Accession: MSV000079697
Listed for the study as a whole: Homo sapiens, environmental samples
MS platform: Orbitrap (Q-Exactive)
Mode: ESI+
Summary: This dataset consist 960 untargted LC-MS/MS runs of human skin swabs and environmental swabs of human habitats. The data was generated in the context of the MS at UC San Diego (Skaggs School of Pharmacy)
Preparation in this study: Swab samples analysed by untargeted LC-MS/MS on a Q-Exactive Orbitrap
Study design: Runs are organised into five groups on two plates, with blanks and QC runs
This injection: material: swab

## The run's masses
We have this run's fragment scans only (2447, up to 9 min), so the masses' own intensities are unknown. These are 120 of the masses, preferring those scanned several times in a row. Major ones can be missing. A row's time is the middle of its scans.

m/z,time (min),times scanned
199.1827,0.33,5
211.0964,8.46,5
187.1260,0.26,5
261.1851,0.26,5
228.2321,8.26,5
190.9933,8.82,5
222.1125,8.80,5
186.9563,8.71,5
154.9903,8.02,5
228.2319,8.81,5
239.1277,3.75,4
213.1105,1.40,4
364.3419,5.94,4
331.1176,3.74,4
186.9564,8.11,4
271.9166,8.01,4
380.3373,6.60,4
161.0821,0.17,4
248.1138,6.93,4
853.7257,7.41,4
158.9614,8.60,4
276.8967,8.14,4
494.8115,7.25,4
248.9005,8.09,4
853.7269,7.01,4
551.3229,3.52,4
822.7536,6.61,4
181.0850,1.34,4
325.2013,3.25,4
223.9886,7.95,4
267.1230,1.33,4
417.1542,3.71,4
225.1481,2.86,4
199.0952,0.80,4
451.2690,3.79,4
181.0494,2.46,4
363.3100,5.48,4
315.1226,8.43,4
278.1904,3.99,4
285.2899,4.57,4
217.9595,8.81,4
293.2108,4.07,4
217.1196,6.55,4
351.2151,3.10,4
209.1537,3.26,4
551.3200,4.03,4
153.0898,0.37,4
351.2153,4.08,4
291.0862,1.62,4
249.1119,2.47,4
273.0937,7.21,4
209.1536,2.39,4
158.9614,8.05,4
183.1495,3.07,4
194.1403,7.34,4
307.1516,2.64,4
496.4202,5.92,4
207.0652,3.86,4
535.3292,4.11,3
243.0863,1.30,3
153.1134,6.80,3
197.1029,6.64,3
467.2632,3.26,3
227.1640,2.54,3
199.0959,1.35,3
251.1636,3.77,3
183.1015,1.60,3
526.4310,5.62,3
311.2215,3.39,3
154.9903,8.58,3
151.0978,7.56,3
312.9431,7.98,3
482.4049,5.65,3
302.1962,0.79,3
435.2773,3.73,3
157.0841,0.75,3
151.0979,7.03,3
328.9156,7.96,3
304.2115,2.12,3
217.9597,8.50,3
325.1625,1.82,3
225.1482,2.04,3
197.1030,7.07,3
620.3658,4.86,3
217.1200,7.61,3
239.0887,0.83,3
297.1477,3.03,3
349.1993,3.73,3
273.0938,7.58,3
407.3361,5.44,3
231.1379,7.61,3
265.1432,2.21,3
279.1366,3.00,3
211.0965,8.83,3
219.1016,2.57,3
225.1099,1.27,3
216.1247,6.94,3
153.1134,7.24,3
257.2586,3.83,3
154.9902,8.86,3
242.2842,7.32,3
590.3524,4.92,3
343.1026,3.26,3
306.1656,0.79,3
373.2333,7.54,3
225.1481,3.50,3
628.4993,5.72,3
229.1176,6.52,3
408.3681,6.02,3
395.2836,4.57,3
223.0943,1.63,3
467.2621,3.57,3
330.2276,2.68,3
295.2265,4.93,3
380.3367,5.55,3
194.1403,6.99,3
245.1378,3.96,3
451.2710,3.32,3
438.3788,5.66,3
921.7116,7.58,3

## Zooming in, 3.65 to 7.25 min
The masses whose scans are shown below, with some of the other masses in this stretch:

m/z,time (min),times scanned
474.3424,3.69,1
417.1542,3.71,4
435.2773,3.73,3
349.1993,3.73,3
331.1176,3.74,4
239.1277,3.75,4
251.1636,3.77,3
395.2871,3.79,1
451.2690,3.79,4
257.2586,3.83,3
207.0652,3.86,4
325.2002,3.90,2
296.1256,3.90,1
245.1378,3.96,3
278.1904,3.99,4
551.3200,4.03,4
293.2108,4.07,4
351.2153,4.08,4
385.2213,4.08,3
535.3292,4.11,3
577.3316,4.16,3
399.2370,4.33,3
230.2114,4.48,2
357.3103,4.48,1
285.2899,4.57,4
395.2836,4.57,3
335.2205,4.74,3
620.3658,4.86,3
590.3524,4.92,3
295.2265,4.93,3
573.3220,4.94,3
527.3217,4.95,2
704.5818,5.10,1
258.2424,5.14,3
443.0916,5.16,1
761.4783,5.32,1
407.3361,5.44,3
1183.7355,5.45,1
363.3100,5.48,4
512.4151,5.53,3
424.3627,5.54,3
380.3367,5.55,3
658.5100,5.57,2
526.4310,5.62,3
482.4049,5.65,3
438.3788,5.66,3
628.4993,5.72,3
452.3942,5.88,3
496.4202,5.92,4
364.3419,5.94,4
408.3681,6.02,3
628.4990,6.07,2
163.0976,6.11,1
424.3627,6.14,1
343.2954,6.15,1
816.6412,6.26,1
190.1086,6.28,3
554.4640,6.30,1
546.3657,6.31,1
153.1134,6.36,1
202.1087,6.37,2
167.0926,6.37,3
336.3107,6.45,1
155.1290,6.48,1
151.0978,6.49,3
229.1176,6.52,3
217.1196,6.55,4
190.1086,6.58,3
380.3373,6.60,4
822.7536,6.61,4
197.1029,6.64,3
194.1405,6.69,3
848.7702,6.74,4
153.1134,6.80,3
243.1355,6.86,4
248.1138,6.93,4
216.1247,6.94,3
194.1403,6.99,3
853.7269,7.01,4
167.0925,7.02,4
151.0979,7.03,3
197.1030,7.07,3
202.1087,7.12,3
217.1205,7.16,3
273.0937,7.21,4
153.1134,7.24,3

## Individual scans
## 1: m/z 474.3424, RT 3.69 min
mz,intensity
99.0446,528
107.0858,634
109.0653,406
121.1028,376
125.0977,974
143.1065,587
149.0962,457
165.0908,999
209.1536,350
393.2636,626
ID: Small ions: 149.0962 C10H13O+, 143.1065 C8H15O2+, 109.0653 C7H9O+, 107.0858 C8H11+, 99.0446 C5H7O2+.

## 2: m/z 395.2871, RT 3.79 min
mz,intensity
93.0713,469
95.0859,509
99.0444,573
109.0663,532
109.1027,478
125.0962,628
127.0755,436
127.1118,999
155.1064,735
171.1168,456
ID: Small ions: 171.1168 C13H15+, 155.1064 C9H15O2+, 127.1118 C8H15O+, 127.0755 C7H11O2+, 125.0962 C8H13O+, 99.0444 C5H7O2+, 95.0859 C7H11+.

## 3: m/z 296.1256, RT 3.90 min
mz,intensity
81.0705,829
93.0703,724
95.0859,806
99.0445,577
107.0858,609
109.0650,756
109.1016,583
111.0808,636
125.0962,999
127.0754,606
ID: Formula candidates: C11H23NO6P+ 0.71. If right, neutral C11H22NO6P, [M+H]+. If C11H23NO6P+: peaks explained: 127.0754 C7H11O2+, 125.0962 C8H13O+, 111.0808 C7H11O+, 109.1016 C8H13+, 109.0650 C7H9O+, 107.0858 C8H11+, 99.0445 C5H7O2+, 95.0859 C7H11+, 93.0703 C7H9+, 81.0705 C6H9+.

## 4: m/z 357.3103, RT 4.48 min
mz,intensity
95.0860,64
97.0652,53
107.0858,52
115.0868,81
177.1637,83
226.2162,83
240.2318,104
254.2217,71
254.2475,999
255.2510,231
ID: Likely formula C20H40N2O3 ([M+H]+, ion C20H41N2O3+). Estimated probability 0.72. Likely class: Carboxylic acids and derivatives.
Peaks: m/z 254.2475 C16H32NO+; m/z 240.2318 C15H30NO+; m/z 226.2162 C14H28NO+; m/z 177.1637 C13H21+; m/z 115.0868 C5H11N2O+; m/z 107.0858 C8H11+; m/z 97.0652 C6H9O+; m/z 95.0860 C7H11+

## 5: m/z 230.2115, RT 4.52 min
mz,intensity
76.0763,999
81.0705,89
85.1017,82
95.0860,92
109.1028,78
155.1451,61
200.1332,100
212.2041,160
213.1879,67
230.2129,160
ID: Likely formula C13H27NO2 ([M+H]+, ion C13H28NO2+). This scan alone may not settle the call. Estimated probability 0.93.
Candidates for C13H27NO2 [M+H]+, with the chance of each: N-(2-hydroxypropyl)decanamide, CCCCCCCCCC(=O)NCC(C)O: 0.46; not listed: 0.54
Peaks: m/z 230.2129 precursor; m/z 95.0860 C7H11+; m/z 85.1017 C6H13+; m/z 81.0705 C6H9+; m/z 76.0763 C3H10NO+

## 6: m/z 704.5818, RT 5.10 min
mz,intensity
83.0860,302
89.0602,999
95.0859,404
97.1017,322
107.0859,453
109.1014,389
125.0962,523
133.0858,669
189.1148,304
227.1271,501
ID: Small ions: 133.0858 C6H13O3+, 125.0962 C8H13O+, 109.1014 C8H13+, 107.0859 C8H11+, 97.1017 C7H13+, 95.0859 C7H11+, 89.0602 C4H9O2+, 83.0860 C6H11+.

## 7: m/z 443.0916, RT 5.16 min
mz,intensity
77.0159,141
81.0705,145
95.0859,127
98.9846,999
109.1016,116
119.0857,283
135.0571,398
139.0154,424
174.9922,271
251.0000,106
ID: Small ions: 119.0857 C9H11+, 109.1016 C8H13+, 95.0859 C7H11+, 81.0705 C6H9+. Formula candidates: C23H21Cl2N2O3+ 0.13.

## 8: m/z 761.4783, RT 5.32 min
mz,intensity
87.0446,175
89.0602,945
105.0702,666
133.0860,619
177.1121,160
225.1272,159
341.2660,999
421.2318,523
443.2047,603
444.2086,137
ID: Small ions: 133.0860 C6H13O3+, 105.0702 C8H9+, 89.0602 C4H9O2+, 87.0446 C4H7O2+.

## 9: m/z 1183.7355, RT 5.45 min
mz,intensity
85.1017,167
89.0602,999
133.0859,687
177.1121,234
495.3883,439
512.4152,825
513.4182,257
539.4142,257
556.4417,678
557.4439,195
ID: Small ions: 133.0859 C6H13O3+, 89.0602 C4H9O2+, 85.1017 C6H13+.

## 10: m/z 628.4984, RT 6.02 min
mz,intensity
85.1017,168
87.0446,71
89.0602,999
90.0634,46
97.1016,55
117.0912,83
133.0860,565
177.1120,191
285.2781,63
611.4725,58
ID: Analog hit: Polidocanol | CCCCCCCCCCCCOCCOCCOCCOCCOCCOCCOCCOCCOCCO | [M+NH4]+ | delta +28.0313 | +C2H4. Ion C32H70NO10+, neutral C32H66O10. Probably C2H4 more (chain two carbons longer, or two methyls); the site is not known. The scaffold is a hypothesis.
Peaks: m/z 611.4725 C32H67O10+ loss of NH3; m/z 285.2781 C18H37O2+; m/z 177.1120 C8H17O4+; m/z 133.0860 C6H13O3+; m/z 117.0912 C6H13O2+; m/z 97.1016 C7H13+; m/z 89.0602 C4H9O2+; m/z 87.0446 C4H7O2+; m/z 85.1017 C6H13+

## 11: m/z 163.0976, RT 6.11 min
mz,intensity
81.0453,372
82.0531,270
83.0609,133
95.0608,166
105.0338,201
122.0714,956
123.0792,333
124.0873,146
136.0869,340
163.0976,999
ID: The ion is C8H11N4+. Estimated probability 1.00.
Peaks: m/z 163.0976 precursor; m/z 136.0869 C7H10N3+ loss of HCN; m/z 124.0873 C6H10N3+ loss of C2HN; m/z 123.0792 C6H9N3+•; m/z 122.0714 C6H8N3+ loss of C2H3N; m/z 95.0608 C5H7N2+ loss of C3H4N2; m/z 83.0609 C4H7N2+ loss of C4H4N2; m/z 81.0453 C4H5N2+ loss of C4H6N2

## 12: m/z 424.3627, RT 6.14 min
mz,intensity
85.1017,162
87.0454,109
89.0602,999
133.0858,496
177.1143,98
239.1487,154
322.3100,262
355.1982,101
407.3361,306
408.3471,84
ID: The ion is C22H50NO6+. Estimated probability 1.00.
Peaks: m/z 407.3361 C22H47O6+ loss of NH3; m/z 322.3100 C21H40NO+; m/z 239.1487 C10H23O6+; m/z 85.1017 C6H13+

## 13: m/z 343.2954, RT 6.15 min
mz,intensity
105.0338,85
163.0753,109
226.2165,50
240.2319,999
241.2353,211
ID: The ion is C19H39N2O3+. Estimated probability 1.00.
Peaks: m/z 240.2319 C15H30NO+; m/z 226.2165 C14H28NO+; m/z 163.0753 C10H11O2+; m/z 105.0338 C7H5O+

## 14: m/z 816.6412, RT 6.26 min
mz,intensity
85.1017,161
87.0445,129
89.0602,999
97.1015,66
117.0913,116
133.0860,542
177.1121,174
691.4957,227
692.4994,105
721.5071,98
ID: Likely formula C42H86O13 ([M+NH4]+, ion C42H90NO13+). Estimated probability 0.95. Likely class: Organooxygen compounds.
Peaks: m/z 177.1121 C8H17O4+; m/z 133.0860 C6H13O3+; m/z 117.0913 C6H13O2+; m/z 97.1015 C7H13+; m/z 89.0602 C4H9O2+; m/z 87.0445 C4H7O2+; m/z 85.1017 C6H13+

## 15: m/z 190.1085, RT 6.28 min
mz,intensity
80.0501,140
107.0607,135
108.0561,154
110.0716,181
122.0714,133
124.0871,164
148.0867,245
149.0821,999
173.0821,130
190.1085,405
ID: The ion is C9H12N5+. Estimated probability 0.97.
Peaks: m/z 190.1085 precursor; m/z 173.0821 C9H9N4+ loss of NH3; m/z 149.0821 C7H9N4+ loss of C2H3N; m/z 148.0867 C8H10N3+ loss of CH2N2; m/z 124.0871 C6H10N3+ loss of C3H2N2; m/z 122.0714 C6H8N3+ loss of C3H4N2; m/z 110.0716 C5H8N3+ loss of C4H4N2; m/z 108.0561 C5H6N3+ loss of C4H6N2; m/z 107.0607 C6H7N2+ loss of C3H5N3; m/z 80.0501 C5H6N+

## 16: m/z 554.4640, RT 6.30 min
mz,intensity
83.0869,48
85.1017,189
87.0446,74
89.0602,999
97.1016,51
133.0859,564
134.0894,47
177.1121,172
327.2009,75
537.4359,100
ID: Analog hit: Polidocanol | CCCCCCCCCCCCOCCOCCOCCOCCOCCOCCOCCOCCOCCO | [M+NH4]+ | delta -46.0055 | -CH2O2. Formula C29H60O8, [M+NH4]+. The scaffold is a hypothesis.
Peaks: m/z 537.4359 C29H61O8+ loss of NH3; m/z 327.2009 C14H31O8+; m/z 97.1016 C7H13+; m/z 87.0446 C4H7O2+; m/z 85.1017 C6H13+

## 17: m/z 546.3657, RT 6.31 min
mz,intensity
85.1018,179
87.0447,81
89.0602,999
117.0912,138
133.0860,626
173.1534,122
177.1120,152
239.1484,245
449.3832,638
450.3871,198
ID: Likely formula C25H52O9S ([M+NH4]+, ion C25H56NO9S+). Estimated probability 0.92.
Candidates for C25H52O9S [M+NH4]+, with the chance of each: CCCCCCCCCCCCCCCOCCOCCOCCOCCOCCOS(=O)(=O)O: 0.47; not listed: 0.53
Peaks: m/z 449.3832 C25H53O6+ loss of H3NO3S; m/z 239.1484 C10H23O6+; m/z 177.1120 C8H17O4+; m/z 173.1534 C10H21O2+; m/z 133.0860 C6H13O3+; m/z 117.0912 C6H13O2+; m/z 89.0602 C4H9O2+; m/z 87.0447 C4H7O2+; m/z 85.1018 C6H13+

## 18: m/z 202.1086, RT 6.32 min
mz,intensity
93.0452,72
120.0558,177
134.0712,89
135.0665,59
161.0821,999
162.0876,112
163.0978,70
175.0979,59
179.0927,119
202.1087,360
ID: The ion is C10H12N5+. Estimated probability 0.99.
Peaks: m/z 202.1087 precursor; m/z 175.0979 C9H11N4+ loss of HCN; m/z 163.0978 C8H11N4+ loss of C2HN; m/z 161.0821 C8H9N4+ loss of C2H3N; m/z 135.0665 C6H7N4+ loss of C4H5N; m/z 134.0712 C7H8N3+ loss of C3H4N2; m/z 120.0558 C6H6N3+ loss of C4H6N2; m/z 93.0452 C5H5N2+

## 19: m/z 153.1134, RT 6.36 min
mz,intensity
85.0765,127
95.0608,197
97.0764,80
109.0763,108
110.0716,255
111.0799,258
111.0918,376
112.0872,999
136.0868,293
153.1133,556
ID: The ion is C7H13N4+. Estimated probability 1.00.
Peaks: m/z 153.1133 precursor; m/z 136.0868 C7H10N3+ loss of NH3; m/z 112.0872 C5H10N3+ loss of C2H3N; m/z 111.0918 C6H11N2+ loss of CH2N2; m/z 110.0716 C5H8N3+ loss of C2H5N; m/z 109.0763 C6H9N2+ loss of CH4N2; m/z 97.0764 C5H9N2+ loss of C2H4N2; m/z 95.0608 C5H7N2+ loss of C2H6N2; m/z 85.0765 C4H9N2+ loss of C3H4N2

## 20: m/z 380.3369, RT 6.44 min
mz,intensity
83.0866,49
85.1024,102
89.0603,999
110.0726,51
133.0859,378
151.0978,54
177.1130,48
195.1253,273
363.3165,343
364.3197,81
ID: Likely 3,6,9,12-Tetraoxatetracosan-1-ol, CCCCCCCCCCCCOCCOCCOCCOCCO or a close isomer (C20H42O5, [M+NH4]+). Estimated probability 0.81.

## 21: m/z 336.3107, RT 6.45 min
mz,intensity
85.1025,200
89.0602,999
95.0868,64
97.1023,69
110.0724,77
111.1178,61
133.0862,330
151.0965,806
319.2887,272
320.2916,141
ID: Small ions: 151.0965 C6H15O4+, 133.0862 C6H13O3+, 89.0602 C4H9O2+.

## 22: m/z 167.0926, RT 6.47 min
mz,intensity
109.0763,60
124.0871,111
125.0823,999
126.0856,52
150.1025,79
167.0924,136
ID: Likely formula C7H10N4O ([M+H]+, ion C7H11N4O+). Estimated probability 0.95.
Candidates for C7H10N4O [M+H]+, with the chance of each: CC(=O)Nc1nc(C)nc(C)n1 (in silico): 0.06; CC(=O)Nc1nnc(C)c(C)n1 (in silico): 0.05; N-[6-(methylamino)pyrimidin-4-yl]acetamide, CNc1cc(NC(C)=O)ncn1: 0.04; not listed: 0.85
Peaks: m/z 167.0924 precursor; m/z 125.0823 C5H9N4+ loss of C2H2O; m/z 124.0871 C6H10N3+ loss of HNCO; m/z 109.0763 C6H9N2+ loss of CH2N2O

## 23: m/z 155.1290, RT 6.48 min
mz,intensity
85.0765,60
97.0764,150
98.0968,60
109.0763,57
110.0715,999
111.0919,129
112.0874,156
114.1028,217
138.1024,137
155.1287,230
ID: Likely formula C7H14N4 ([M+H]+, ion C7H15N4+). Estimated probability 0.71.
Peaks: m/z 155.1287 precursor; m/z 138.1024 C7H12N3+ loss of NH3; m/z 114.1028 C5H12N3+ loss of C2H3N; m/z 112.0874 C5H10N3+ loss of C2H5N; m/z 111.0919 C6H11N2+ loss of CH4N2; m/z 110.0715 C5H8N3+ loss of C2H7N; m/z 109.0763 C6H9N2+ loss of CH6N2; m/z 98.0968 C6H12N+ loss of CH3N3; m/z 97.0764 C5H9N2+ loss of C2H6N2; m/z 85.0765 C4H9N2+ loss of C3H6N2

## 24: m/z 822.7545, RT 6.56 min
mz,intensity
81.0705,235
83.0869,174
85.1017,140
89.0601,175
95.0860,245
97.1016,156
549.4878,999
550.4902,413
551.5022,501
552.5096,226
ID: [M+NH4]+ of TG 48:1, C51H96O6 (rule-based lipid annotation).
Peaks: m/z 551.5022 C35H67O4+; m/z 549.4878 C35H65O4+; m/z 97.1016 C7H13+; m/z 95.0860 C7H11+; m/z 85.1017 C6H13+; m/z 81.0705 C6H9+

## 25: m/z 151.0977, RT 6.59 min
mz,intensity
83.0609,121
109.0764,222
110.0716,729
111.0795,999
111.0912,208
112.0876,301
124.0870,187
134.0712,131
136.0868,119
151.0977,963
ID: The ion is C7H11N4+. Possibly formed in the source. Estimated probability 0.99.
Peaks: m/z 151.0977 precursor; m/z 134.0712 C7H8N3+ loss of NH3; m/z 124.0870 C6H10N3+ loss of HCN; m/z 112.0876 C5H10N3+ loss of C2HN; m/z 111.0912 C6H11N2+ loss of CN2; m/z 110.0716 C5H8N3+ loss of C2H3N; m/z 109.0764 C6H9N2+ loss of CH2N2; m/z 83.0609 C4H7N2+ loss of C3H4N2

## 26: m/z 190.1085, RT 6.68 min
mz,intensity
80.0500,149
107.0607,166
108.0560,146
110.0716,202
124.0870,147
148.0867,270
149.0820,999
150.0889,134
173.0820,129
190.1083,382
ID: The ion is C9H12N5+. Estimated probability 0.97.
Peaks: m/z 190.1083 precursor; m/z 173.0820 C9H9N4+ loss of NH3; m/z 149.0820 C7H9N4+ loss of C2H3N; m/z 148.0867 C8H10N3+ loss of CH2N2; m/z 124.0870 C6H10N3+ loss of C3H2N2; m/z 110.0716 C5H8N3+ loss of C4H4N2; m/z 108.0560 C5H6N3+ loss of C4H6N2; m/z 107.0607 C6H7N2+ loss of C3H5N3; m/z 80.0500 C5H6N+

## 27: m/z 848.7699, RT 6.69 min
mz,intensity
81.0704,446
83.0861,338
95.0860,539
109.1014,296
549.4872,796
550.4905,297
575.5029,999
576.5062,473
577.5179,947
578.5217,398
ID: [M+NH4]+ of TG 50:2, C53H98O6 (rule-based lipid annotation).
Peaks: m/z 577.5179 C37H69O4+; m/z 575.5029 C37H67O4+; m/z 549.4872 C35H65O4+; m/z 109.1014 C8H13+; m/z 95.0860 C7H11+; m/z 83.0861 C6H11+; m/z 81.0704 C6H9+

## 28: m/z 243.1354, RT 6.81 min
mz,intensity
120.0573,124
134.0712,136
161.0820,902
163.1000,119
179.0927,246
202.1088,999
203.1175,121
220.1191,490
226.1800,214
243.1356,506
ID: The ion is C12H15N6+. This ion alone may not settle the call. Estimated probability 0.97.
Peaks: m/z 243.1356 precursor; m/z 203.1175 C10H13N5+•; m/z 202.1088 C10H12N5+ loss of C2H3N; m/z 161.0820 C8H9N4+ loss of C4H6N2; m/z 134.0712 C7H8N3+

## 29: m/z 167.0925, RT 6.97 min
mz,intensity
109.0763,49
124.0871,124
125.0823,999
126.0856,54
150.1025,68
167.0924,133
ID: Likely formula C7H10N4O ([M+H]+, ion C7H11N4O+). Estimated probability 0.95.
Candidates for C7H10N4O [M+H]+, with the chance of each: CC(=O)Nc1nc(C)nc(C)n1 (in silico): 0.06; CC(=O)Nc1nnc(C)c(C)n1 (in silico): 0.05; N-[6-(methylamino)pyrimidin-4-yl]acetamide, CNc1cc(NC(C)=O)ncn1: 0.04; not listed: 0.85
Peaks: m/z 167.0924 precursor; m/z 125.0823 C5H9N4+ loss of C2H2O; m/z 124.0871 C6H10N3+ loss of HNCO; m/z 109.0763 C6H9N2+ loss of CH2N2O

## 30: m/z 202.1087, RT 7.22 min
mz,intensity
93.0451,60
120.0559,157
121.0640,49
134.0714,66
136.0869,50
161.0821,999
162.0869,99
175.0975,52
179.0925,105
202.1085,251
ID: The ion is C10H12N5+. Estimated probability 0.99.
Peaks: m/z 202.1085 precursor; m/z 175.0975 C9H11N4+ loss of HCN; m/z 161.0821 C8H9N4+ loss of C2H3N; m/z 136.0869 C7H10N3+ loss of C3H2N2; m/z 134.0714 C7H8N3+ loss of C3H4N2; m/z 120.0559 C6H6N3+ loss of C4H6N2; m/z 93.0451 C5H5N2+

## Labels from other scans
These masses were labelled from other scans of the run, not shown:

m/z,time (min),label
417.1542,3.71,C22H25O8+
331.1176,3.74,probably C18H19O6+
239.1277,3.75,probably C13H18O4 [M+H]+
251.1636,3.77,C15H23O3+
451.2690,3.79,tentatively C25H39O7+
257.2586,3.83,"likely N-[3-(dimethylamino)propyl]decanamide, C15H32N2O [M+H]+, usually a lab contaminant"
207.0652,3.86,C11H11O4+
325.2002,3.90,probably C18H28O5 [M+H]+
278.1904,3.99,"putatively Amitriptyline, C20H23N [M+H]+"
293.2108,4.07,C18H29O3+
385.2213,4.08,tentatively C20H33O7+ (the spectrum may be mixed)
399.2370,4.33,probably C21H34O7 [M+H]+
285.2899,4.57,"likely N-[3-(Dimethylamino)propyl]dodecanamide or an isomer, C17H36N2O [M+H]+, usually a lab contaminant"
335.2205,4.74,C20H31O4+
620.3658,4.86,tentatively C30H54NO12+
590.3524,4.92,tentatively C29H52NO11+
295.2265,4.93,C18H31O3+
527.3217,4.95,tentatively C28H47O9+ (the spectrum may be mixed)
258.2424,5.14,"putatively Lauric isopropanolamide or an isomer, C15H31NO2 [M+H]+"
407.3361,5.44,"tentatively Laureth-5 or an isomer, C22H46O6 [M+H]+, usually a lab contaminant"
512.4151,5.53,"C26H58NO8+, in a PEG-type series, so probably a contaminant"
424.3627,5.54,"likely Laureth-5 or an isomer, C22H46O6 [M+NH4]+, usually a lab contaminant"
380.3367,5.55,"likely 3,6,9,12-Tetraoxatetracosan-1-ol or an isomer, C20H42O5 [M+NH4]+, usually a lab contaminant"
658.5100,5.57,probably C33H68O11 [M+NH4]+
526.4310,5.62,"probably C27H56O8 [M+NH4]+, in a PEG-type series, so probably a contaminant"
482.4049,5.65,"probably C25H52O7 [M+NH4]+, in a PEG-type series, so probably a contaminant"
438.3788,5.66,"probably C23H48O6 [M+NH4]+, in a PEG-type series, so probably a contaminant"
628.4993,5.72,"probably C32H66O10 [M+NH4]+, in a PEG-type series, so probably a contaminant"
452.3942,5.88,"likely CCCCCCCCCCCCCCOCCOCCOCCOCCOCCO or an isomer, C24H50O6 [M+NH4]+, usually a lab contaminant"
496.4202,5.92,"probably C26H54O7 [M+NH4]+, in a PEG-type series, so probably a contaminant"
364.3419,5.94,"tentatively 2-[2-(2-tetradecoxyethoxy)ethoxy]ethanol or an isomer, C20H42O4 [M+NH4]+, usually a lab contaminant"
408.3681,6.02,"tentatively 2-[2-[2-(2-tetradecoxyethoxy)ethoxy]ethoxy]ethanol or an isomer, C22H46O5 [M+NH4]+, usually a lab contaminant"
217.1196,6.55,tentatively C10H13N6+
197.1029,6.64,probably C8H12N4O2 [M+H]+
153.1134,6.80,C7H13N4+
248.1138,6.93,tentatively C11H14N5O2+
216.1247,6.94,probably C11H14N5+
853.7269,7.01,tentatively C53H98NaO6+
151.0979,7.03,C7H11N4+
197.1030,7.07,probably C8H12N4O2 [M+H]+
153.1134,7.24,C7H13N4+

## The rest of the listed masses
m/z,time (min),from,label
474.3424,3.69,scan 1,unassigned
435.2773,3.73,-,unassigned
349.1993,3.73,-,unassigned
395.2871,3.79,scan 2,unassigned
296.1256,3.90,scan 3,unassigned
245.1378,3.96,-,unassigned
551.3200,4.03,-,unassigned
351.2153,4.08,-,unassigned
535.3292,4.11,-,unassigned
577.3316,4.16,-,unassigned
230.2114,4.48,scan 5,probably C13H27NO2 [M+H]+
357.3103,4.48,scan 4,probably C20H40N2O3 [M+H]+
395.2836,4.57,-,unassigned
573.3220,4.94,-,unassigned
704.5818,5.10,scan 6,unassigned
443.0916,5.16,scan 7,unassigned
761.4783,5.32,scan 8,unassigned
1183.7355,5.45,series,"likely an ethoxylated polymer, one of a series 44.026 Da apart in neutral mass"
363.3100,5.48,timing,"probably [M+H]+ of the molecule that gives 380.3367 (likely 3,6,9,12-Tetraoxatetracosan-1-ol or an isomer), usually a lab contaminant"
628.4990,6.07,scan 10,"probably C32H66O10 [M+NH4]+, in a PEG-type series, so probably a contaminant"
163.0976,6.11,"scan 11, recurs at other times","C8H11N4+ (perhaps background, or a peak's tail)"
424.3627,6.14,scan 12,C22H50NO6+
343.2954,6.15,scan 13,C19H39N2O3+
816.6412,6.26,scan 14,"probably C42H86O13 [M+NH4]+, in a PEG-type series, so probably a contaminant"
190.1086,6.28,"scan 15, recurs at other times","C9H12N5+ (perhaps background, or a peak's tail)"
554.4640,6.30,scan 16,"probably C29H60O8 [M+NH4]+, in a PEG-type series, so probably a contaminant"
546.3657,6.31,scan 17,"probably C25H52O9S [M+NH4]+, in a PEG-type series, so probably a contaminant"
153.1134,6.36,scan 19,C7H13N4+
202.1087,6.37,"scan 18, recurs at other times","C10H12N5+ (perhaps background, or a peak's tail)"
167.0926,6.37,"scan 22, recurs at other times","probably C7H10N4O [M+H]+ (perhaps background, or a peak's tail)"
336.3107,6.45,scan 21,unassigned
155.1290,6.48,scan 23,probably C7H14N4 [M+H]+
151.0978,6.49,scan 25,C7H11N4+
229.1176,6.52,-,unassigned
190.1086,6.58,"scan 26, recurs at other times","C9H12N5+ (perhaps background, or a peak's tail)"
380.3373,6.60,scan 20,"likely 3,6,9,12-Tetraoxatetracosan-1-ol or an isomer, C20H42O5 [M+NH4]+, usually a lab contaminant"
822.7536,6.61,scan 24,"TG 48:1, C51H96O6 [M+NH4]+"
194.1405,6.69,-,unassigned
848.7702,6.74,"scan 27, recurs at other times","TG 50:2, C53H98O6 [M+NH4]+ (perhaps background, or a peak's tail)"
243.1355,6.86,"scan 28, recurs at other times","probably C12H15N6+ (perhaps background, or a peak's tail)"
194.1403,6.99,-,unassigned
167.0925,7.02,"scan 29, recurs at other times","probably C7H10N4O [M+H]+ (perhaps background, or a peak's tail)"
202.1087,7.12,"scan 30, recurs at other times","C10H12N5+ (perhaps background, or a peak's tail)"
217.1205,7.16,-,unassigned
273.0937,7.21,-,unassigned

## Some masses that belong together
- At 5.55 min, 2 masses probably come from one molecule, likely 3,6,9,12-Tetraoxatetracosan-1-ol or an isomer (C20H42O5), usually a lab contaminant: 380.3367 [M+NH4]+ and 363.3100 [M+H]+.